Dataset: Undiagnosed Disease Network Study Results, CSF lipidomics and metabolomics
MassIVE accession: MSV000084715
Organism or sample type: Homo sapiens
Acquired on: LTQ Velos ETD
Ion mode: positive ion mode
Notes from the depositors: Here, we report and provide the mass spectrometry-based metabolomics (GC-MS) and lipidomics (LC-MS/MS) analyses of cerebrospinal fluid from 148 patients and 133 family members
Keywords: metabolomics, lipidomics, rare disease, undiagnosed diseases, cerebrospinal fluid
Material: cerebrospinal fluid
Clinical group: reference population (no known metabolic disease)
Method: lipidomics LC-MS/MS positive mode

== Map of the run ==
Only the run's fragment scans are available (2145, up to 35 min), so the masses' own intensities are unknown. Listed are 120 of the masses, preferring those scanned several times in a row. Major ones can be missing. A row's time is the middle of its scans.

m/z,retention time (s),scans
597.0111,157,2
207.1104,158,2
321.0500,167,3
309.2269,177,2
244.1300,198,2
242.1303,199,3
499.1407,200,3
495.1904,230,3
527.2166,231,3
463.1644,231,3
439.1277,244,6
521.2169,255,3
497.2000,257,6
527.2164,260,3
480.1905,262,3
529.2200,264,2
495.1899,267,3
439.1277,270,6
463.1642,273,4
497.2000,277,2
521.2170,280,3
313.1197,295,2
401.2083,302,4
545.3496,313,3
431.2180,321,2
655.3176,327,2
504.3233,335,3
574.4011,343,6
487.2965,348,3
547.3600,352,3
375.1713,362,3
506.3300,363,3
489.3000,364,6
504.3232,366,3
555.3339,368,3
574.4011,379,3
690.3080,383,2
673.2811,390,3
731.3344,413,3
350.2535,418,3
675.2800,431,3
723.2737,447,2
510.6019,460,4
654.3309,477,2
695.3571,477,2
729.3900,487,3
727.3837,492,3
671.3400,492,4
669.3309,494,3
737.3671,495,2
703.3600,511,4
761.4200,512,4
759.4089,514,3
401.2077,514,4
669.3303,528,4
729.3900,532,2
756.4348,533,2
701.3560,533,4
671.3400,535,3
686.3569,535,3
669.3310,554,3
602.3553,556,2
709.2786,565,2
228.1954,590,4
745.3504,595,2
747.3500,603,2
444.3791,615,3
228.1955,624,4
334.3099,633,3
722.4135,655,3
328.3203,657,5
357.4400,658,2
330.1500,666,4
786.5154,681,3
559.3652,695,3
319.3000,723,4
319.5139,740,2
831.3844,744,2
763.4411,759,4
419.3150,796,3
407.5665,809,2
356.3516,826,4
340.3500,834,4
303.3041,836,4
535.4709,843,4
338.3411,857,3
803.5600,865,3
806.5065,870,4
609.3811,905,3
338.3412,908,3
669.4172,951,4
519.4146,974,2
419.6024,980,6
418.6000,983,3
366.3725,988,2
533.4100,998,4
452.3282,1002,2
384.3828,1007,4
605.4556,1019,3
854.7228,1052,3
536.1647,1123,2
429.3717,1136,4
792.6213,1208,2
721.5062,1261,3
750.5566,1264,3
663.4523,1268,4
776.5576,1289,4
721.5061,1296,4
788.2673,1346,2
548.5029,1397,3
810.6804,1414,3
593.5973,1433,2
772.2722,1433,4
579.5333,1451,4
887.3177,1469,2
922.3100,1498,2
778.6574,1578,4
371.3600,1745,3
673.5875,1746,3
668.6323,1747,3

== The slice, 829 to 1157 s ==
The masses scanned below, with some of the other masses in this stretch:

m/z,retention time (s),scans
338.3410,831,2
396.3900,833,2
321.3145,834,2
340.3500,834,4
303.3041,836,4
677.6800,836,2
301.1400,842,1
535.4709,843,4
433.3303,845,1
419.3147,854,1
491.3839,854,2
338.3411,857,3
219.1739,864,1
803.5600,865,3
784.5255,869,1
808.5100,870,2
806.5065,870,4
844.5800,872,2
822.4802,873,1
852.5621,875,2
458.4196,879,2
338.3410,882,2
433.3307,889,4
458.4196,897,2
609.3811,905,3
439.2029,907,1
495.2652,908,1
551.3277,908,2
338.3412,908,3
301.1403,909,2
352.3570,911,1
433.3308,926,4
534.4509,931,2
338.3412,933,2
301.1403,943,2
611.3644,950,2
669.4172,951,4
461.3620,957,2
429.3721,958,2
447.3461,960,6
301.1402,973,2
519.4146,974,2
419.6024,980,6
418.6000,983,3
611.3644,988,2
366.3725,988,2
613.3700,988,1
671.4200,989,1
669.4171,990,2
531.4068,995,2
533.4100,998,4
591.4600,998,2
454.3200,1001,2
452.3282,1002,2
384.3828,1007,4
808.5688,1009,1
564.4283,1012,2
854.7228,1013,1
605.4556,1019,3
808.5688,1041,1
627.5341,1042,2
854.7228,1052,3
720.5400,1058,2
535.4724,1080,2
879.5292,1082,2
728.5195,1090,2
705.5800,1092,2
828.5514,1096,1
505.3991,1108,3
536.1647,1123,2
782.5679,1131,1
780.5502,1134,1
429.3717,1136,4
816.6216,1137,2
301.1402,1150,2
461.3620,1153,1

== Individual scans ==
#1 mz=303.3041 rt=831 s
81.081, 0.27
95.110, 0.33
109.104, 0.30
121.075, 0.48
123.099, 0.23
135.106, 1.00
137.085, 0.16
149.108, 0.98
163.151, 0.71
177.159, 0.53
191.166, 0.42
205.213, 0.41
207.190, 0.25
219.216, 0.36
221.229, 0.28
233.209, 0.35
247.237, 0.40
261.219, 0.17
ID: Ion formula C22H39+; adduct and structure open. A better scan would help confirm this. Some main peaks are unassigned, so the spectrum may be mixed.

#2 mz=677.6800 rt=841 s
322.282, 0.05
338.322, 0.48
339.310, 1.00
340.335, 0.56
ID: Tentative composition C44H87N2O2+. The selected precursor is its M+2 isotope peak.

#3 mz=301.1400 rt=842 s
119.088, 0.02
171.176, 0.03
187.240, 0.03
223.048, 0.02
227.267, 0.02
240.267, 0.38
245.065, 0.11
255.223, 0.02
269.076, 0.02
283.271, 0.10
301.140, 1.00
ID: Ion formula C16H22NaO4+; adduct and structure open. This ion alone may not settle the call.

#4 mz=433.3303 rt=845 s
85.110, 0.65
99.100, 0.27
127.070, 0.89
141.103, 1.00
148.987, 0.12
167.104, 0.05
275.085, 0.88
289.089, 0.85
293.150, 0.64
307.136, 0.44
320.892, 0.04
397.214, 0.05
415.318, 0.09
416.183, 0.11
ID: Tentative composition C27H45O4+. A better scan would help confirm this. Some main peaks are unassigned, so the spectrum may be mixed.

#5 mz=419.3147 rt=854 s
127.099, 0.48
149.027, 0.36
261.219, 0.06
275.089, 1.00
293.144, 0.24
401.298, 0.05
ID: Ion formula C26H43O4+; adduct and structure open. A better scan would help confirm this. Some main peaks are unassigned, so the spectrum may be mixed.

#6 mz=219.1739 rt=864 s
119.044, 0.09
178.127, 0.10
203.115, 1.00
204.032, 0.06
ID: Tentative composition C15H23O+. Some main peaks are unassigned, so the spectrum may be mixed.

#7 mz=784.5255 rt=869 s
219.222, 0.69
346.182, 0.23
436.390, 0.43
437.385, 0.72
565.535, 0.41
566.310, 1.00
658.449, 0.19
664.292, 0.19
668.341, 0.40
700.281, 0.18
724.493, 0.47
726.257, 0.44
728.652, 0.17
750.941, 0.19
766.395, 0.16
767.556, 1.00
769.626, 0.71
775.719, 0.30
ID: Tentative composition C48H70N3O6+. This ion alone may not settle the call.

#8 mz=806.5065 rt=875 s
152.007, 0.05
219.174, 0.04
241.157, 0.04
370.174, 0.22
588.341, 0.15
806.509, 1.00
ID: [M+Na]+ of C48H69N3O6; a weak lead is CC(C)Cc1cc(Cn2c(=O)n(Cc3cc(CC(C)C)c(O)c(C(C)(C)C)c3)c(=O)n(Cc3cc(CC(C)C)c(O)c(C(C)(C)C)c3)c2=O)cc(C(C)(C)C)c1O or something close to it. Estimated probability 0.51. Likely class: Benzene and substituted derivatives.
Assigned peaks: 806.509 C48H69N3NaO6+ (precursor) | 370.174 C18H25N3NaO4+ | 241.157 C15H22NaO+ | 219.174 C15H23O+ | 152.007 C3H3N3NaO3+

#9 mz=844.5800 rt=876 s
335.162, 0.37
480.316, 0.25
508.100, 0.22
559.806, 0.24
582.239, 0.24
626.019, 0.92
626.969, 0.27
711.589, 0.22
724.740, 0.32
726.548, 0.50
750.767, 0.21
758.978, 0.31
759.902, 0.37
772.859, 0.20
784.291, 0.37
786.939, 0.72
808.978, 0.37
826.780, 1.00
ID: Tentative composition C49H83NO8P+. A better scan would help confirm this. Some main peaks are unassigned, so the spectrum may be mixed.

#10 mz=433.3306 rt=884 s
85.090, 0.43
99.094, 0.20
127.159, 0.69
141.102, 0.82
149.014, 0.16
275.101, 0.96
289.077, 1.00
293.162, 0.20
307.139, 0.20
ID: Tentative composition C27H45O4+. A better scan would help confirm this. Some main peaks are unassigned, so the spectrum may be mixed.

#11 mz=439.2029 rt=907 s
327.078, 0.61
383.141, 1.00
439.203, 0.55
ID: C26H32O4P+; most likely C26H31O4P as [M+H]+. No structure assigned. Estimated probability 0.78.
Assigned peaks: 439.203 C26H32O4P+ (precursor) | 383.141 C22H24O4P+ loss of C4H8 | 327.078 C18H16O4P+

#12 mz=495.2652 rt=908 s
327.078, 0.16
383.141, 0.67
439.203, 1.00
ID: Tentatively tris(4-tert-butylphenyl) phosphate, CC(C)(C)c1ccc(OP(=O)(Oc2ccc(C(C)(C)C)cc2)Oc2ccc(C(C)(C)C)cc2)cc1 (C30H39O4P, [M+H]+). Estimated probability 0.53. Likely class: Organic phosphoric acids and derivatives.
Assigned peaks: 439.203 C26H32O4P+ loss of C4H8 | 383.141 C22H24O4P+ | 327.078 C18H16O4P+
Ranked candidates for C30H39O4P [M+H]+: tris(4-tert-butylphenyl) phosphate, CC(C)(C)c1ccc(OP(=O)(Oc2ccc(C(C)(C)C)cc2)Oc2ccc(C(C)(C)C)cc2)cc1, p=53% | Tris(tert-butylphenyl) phosphate, CC(C)(C)c1ccccc1OP(=O)(Oc1ccccc1C(C)(C)C)Oc1ccccc1C(C)(C)C, p=9% | tris[4-(2-methylpropyl)phenyl] phosphate, CC(C)Cc1ccc(OP(=O)(Oc2ccc(CC(C)C)cc2)Oc2ccc(CC(C)C)cc2)cc1, p=6% | other, p=32%

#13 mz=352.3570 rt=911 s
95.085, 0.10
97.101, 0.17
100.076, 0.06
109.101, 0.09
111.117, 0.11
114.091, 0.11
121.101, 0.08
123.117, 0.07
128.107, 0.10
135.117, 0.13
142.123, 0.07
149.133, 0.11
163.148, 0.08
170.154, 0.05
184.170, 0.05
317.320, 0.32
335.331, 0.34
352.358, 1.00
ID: A weak lead: FA 23:1 amide, C23H45NO, [M+H]+. Estimated probability 0.52.
Assigned peaks: 352.358 C23H46NO+ (precursor) | 335.331 C23H43O+ loss of NH3 | 317.320 C23H41+ loss of H2O + NH3 | 184.170 C11H22NO+ | 170.154 C10H20NO+ | 163.148 C12H19+ | 149.133 C11H17+ | 142.123 C8H16NO+ | 135.117 C10H15+ | 128.107 C7H14NO+ | 123.117 C9H15+ | 121.101 C9H13+ | 114.091 C6H12NO+ | 111.117 C8H15+ | 109.101 C8H13+ | 100.076 C5H10NO+ | 97.101 C7H13+ | 95.085 C7H11+

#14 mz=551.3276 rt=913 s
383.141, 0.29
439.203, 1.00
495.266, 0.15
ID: Tentatively bis(2,4-ditert-butylphenyl) phenyl phosphate, CC(C)(C)c1ccc(OP(=O)(Oc2ccccc2)Oc2ccc(C(C)(C)C)cc2C(C)(C)C)c(C(C)(C)C)c1 (C34H47O4P, [M+H]+). Estimated probability 0.55. Likely class: Organic phosphoric acids and derivatives.
Assigned peaks: 495.266 C30H40O4P+ loss of C4H8 | 439.203 C26H32O4P+ | 383.141 C22H24O4P+
Ranked candidates for C34H47O4P [M+H]+: bis(2,4-ditert-butylphenyl) phenyl phosphate, CC(C)(C)c1ccc(OP(=O)(Oc2ccccc2)Oc2ccc(C(C)(C)C)cc2C(C)(C)C)c(C(C)(C)C)c1, p=55% | other, p=45%

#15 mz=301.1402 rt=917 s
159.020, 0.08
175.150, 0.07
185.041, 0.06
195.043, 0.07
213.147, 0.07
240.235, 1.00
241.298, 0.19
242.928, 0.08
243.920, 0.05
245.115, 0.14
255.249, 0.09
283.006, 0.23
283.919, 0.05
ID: Tentative composition C16H22NaO4+.

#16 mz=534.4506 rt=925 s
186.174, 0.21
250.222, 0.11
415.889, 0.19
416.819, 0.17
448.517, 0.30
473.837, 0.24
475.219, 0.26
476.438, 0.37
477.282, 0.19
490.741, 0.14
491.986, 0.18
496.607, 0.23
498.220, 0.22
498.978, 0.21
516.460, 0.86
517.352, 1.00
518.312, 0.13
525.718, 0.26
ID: Tentative composition C33H60NO4+. A better scan would help confirm this. Some main peaks are unassigned, so the spectrum may be mixed.

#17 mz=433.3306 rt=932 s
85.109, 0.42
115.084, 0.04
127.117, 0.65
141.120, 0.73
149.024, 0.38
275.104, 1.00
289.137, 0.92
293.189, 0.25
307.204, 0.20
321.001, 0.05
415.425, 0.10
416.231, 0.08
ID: Tentative composition C27H45O4+. A better scan would help confirm this. Some main peaks are unassigned, so the spectrum may be mixed.

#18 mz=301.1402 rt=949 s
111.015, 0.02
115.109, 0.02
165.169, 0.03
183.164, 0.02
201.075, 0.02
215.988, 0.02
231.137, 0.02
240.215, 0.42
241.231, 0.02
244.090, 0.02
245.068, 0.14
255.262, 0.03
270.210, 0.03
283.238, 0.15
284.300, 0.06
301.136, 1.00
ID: Ion formula C16H22NaO4+; adduct and structure open. This ion alone may not settle the call.

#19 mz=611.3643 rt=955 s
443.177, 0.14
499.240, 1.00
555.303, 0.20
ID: Tentative composition C40H52O3P+. Estimated probability 0.66. Likely class: Benzene and substituted derivatives.
Assigned peaks: 555.303 C36H44O3P+ loss of C4H8 | 499.240 C32H36O3P+ | 443.177 C28H28O3P+
Ranked candidates for C40H51O3P [M+H]+: CC(C)(C)c1ccc(OP(Oc2ccc(-c3ccccc3)cc2)Oc2ccc(C(C)(C)C)cc2C(C)(C)C)c(C(C)(C)C)c1 (in silico), p=10% | other, p=90%

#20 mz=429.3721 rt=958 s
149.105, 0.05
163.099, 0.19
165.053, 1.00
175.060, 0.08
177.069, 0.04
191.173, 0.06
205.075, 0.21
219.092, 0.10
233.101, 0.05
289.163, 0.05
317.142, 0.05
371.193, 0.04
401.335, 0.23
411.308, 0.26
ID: Ion formula C29H49O2+; adduct and structure open. A better scan would help confirm this. Some main peaks are unassigned, so the spectrum may be mixed.

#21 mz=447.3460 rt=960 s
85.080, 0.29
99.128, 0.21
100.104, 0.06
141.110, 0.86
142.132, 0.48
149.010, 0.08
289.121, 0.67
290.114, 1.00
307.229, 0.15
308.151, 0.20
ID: Tentative composition C28H47O4+. A better scan would help confirm this. Some main peaks are unassigned, so the spectrum may be mixed.

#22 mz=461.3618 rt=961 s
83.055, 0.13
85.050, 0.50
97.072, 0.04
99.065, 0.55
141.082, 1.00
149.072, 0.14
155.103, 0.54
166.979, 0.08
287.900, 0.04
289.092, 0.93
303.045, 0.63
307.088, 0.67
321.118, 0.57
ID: Ion formula C29H49O4+; adduct and structure open. A better scan would help confirm this. Some main peaks are unassigned, so the spectrum may be mixed.

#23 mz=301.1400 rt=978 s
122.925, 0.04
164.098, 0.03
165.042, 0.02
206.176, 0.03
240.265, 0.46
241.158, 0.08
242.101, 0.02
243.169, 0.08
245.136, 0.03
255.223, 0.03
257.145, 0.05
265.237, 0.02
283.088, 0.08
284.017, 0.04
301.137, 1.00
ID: Tentative composition C16H22NaO4+. A better scan would help confirm this.

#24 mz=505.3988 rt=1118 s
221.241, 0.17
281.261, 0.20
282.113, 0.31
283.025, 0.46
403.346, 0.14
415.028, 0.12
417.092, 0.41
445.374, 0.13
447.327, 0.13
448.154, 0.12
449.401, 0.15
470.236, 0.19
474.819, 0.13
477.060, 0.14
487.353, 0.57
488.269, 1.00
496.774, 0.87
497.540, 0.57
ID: Tentative composition C30H53N2O4+. A better scan would help confirm this.

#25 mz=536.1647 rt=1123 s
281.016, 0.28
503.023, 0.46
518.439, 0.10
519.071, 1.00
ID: Likely siloxane background ion. A better scan would help confirm this. Estimated probability 0.93.

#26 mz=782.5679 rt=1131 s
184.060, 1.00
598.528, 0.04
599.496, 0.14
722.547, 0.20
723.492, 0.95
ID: Likely the lipid PC 36:4 (C44H81NO8P, [M]+). Estimated probability 0.80.
Assigned peaks: 722.547 C42H77NO6P+ loss of C2H4O2 | 184.060 C8H10NO4+

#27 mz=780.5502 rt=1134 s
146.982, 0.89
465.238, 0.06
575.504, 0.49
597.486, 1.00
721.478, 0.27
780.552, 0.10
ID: C42H80NNaO8P+; most likely C42H80NO8P as [M+Na]+. No structure assigned. Estimated probability 0.83. Likely class: Glycerophospholipids.
Assigned peaks: 780.552 C42H80NNaO8P+ (precursor) | 721.478 C39H71NaO8P+ loss of C3H9N | 575.504 C37H67O4+ | 465.238 C23H39NaO6P+ | 146.982 C2H5NaO4P+

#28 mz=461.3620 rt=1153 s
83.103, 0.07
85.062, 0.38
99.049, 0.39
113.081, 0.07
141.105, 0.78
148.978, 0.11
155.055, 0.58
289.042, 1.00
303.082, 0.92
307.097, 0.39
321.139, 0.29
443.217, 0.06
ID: Ion formula C29H49O4+; adduct and structure open. A better scan would help confirm this. Some main peaks are unassigned, so the spectrum may be mixed.

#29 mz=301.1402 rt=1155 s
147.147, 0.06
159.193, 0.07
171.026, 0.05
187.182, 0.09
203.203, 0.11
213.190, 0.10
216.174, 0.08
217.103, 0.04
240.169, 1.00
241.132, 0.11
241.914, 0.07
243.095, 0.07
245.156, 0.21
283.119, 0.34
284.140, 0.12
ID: Ion formula C16H22NaO4+; adduct and structure open. This ion alone may not settle the call.

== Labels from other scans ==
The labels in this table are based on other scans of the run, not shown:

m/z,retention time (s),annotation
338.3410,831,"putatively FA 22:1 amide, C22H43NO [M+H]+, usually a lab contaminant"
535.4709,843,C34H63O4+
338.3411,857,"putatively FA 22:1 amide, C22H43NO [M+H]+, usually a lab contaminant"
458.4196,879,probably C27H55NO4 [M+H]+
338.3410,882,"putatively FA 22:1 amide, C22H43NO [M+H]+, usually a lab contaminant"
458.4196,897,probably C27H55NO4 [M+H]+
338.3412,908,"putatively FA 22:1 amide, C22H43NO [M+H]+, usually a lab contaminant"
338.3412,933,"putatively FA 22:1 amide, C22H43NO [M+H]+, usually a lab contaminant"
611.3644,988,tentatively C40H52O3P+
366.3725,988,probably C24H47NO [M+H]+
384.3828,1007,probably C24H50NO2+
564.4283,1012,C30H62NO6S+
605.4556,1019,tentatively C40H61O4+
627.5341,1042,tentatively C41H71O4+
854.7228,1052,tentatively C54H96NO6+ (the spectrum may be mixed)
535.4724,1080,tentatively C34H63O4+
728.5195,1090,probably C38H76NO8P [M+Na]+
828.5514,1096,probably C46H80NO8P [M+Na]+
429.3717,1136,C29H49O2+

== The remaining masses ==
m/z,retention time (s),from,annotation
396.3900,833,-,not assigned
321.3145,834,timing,"probably [M+H-NH3]+ of the molecule that gives 338.3410 (putatively FA 22:1 amide), usually a lab contaminant"
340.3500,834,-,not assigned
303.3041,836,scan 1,probably C22H39+ (the spectrum may be mixed)
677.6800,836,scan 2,perhaps an isotope peak of C44H87N2O2+
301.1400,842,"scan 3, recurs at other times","probably C16H22NaO4+ (perhaps background, or a peak's tail)"
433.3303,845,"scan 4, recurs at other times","tentatively C27H45O4+ (the spectrum may be mixed) (perhaps background, or a peak's tail)"
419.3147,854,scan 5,probably C26H43O4+ (the spectrum may be mixed)
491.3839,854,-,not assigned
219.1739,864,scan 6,tentatively C15H23O+ (the spectrum may be mixed)
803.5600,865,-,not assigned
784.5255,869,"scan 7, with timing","probably [M+H]+ of the molecule that gives 806.5065 (C48H69N3O6), usually a lab contaminant"
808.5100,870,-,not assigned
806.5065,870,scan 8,"tentatively CC(C)Cc1cc(Cn2c(=O)n(Cc3cc(CC(C)C)c(O)c(C(C)(C)C)c3)c(=O)n(Cc3cc(CC(C)C)c(O)c(C(C)(C)C)c3)c2=O)cc(C(C)(C)C)c1O or an isomer, C48H69N3O6 [M+Na]+, usually a lab contaminant"
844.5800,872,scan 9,tentatively C49H83NO8P+ (the spectrum may be mixed)
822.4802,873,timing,"probably [M+K]+ of the molecule that gives 806.5065 (C48H69N3O6), usually a lab contaminant"
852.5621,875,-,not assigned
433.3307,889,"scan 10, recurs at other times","tentatively C27H45O4+ (the spectrum may be mixed) (perhaps background, or a peak's tail)"
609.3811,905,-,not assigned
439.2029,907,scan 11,probably C26H31O4P [M+H]+
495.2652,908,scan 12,"tentatively tris(4-tert-butylphenyl) phosphate, C30H39O4P [M+H]+, usually a lab contaminant"
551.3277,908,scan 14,"tentatively bis(2,4-ditert-butylphenyl) phenyl phosphate, C34H47O4P [M+H]+, usually a lab contaminant"
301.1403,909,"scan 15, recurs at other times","tentatively C16H22NaO4+ (perhaps background, or a peak's tail)"
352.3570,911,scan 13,"tentatively FA 23:1 amide, C23H45NO [M+H]+, usually a lab contaminant"
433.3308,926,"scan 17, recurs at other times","tentatively C27H45O4+ (the spectrum may be mixed) (perhaps background, or a peak's tail)"
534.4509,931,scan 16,tentatively C33H60NO4+ (the spectrum may be mixed)
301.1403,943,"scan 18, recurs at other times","probably C16H22NaO4+ (perhaps background, or a peak's tail)"
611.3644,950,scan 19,tentatively C40H52O3P+
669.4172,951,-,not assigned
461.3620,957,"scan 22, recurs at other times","probably C29H49O4+ (the spectrum may be mixed) (perhaps background, or a peak's tail)"
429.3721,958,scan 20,probably C29H49O2+ (the spectrum may be mixed)
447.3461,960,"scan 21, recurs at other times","tentatively C28H47O4+ (the spectrum may be mixed) (perhaps background, or a peak's tail)"
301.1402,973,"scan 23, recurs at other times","tentatively C16H22NaO4+ (perhaps background, or a peak's tail)"
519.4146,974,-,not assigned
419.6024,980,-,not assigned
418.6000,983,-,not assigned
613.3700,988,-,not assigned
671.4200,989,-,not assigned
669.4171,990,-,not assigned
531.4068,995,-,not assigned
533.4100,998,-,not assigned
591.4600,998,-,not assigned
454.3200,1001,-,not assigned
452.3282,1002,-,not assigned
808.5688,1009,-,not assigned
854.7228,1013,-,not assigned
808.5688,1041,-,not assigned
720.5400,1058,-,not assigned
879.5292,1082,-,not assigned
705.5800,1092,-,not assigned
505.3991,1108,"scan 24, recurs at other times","tentatively C30H53N2O4+ (perhaps background, or a peak's tail)"
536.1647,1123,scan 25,probably a siloxane background ion
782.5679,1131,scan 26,"likely PC 36:4, C44H81NO8P [M]+"
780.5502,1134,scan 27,probably C42H80NO8P [M+Na]+
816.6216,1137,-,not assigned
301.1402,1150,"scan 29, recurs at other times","probably C16H22NaO4+ (perhaps background, or a peak's tail)"
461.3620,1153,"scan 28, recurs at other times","probably C29H49O4+ (the spectrum may be mixed) (perhaps background, or a peak's tail)"

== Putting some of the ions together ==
- At 831 s, 2 masses probably come from one molecule, putatively FA 22:1 amide (C22H43NO), usually a lab contaminant: 338.3410 [M+H]+ and 321.3145 [M+H-NH3]+.
- At 870 s, 3 masses probably come from one molecule, tentatively CC(C)Cc1cc(Cn2c(=O)n(Cc3cc(CC(C)C)c(O)c(C(C)(C)C)c3)c(=O)n(Cc3cc(CC(C)C)c(O)c(C(C)(C)C)c3)c2=O)cc(C(C)(C)C)c1O or an isomer (C48H69N3O6), usually a lab contaminant: 806.5065 [M+Na]+, 784.5255 [M+H]+ and 822.4802 [M+K]+.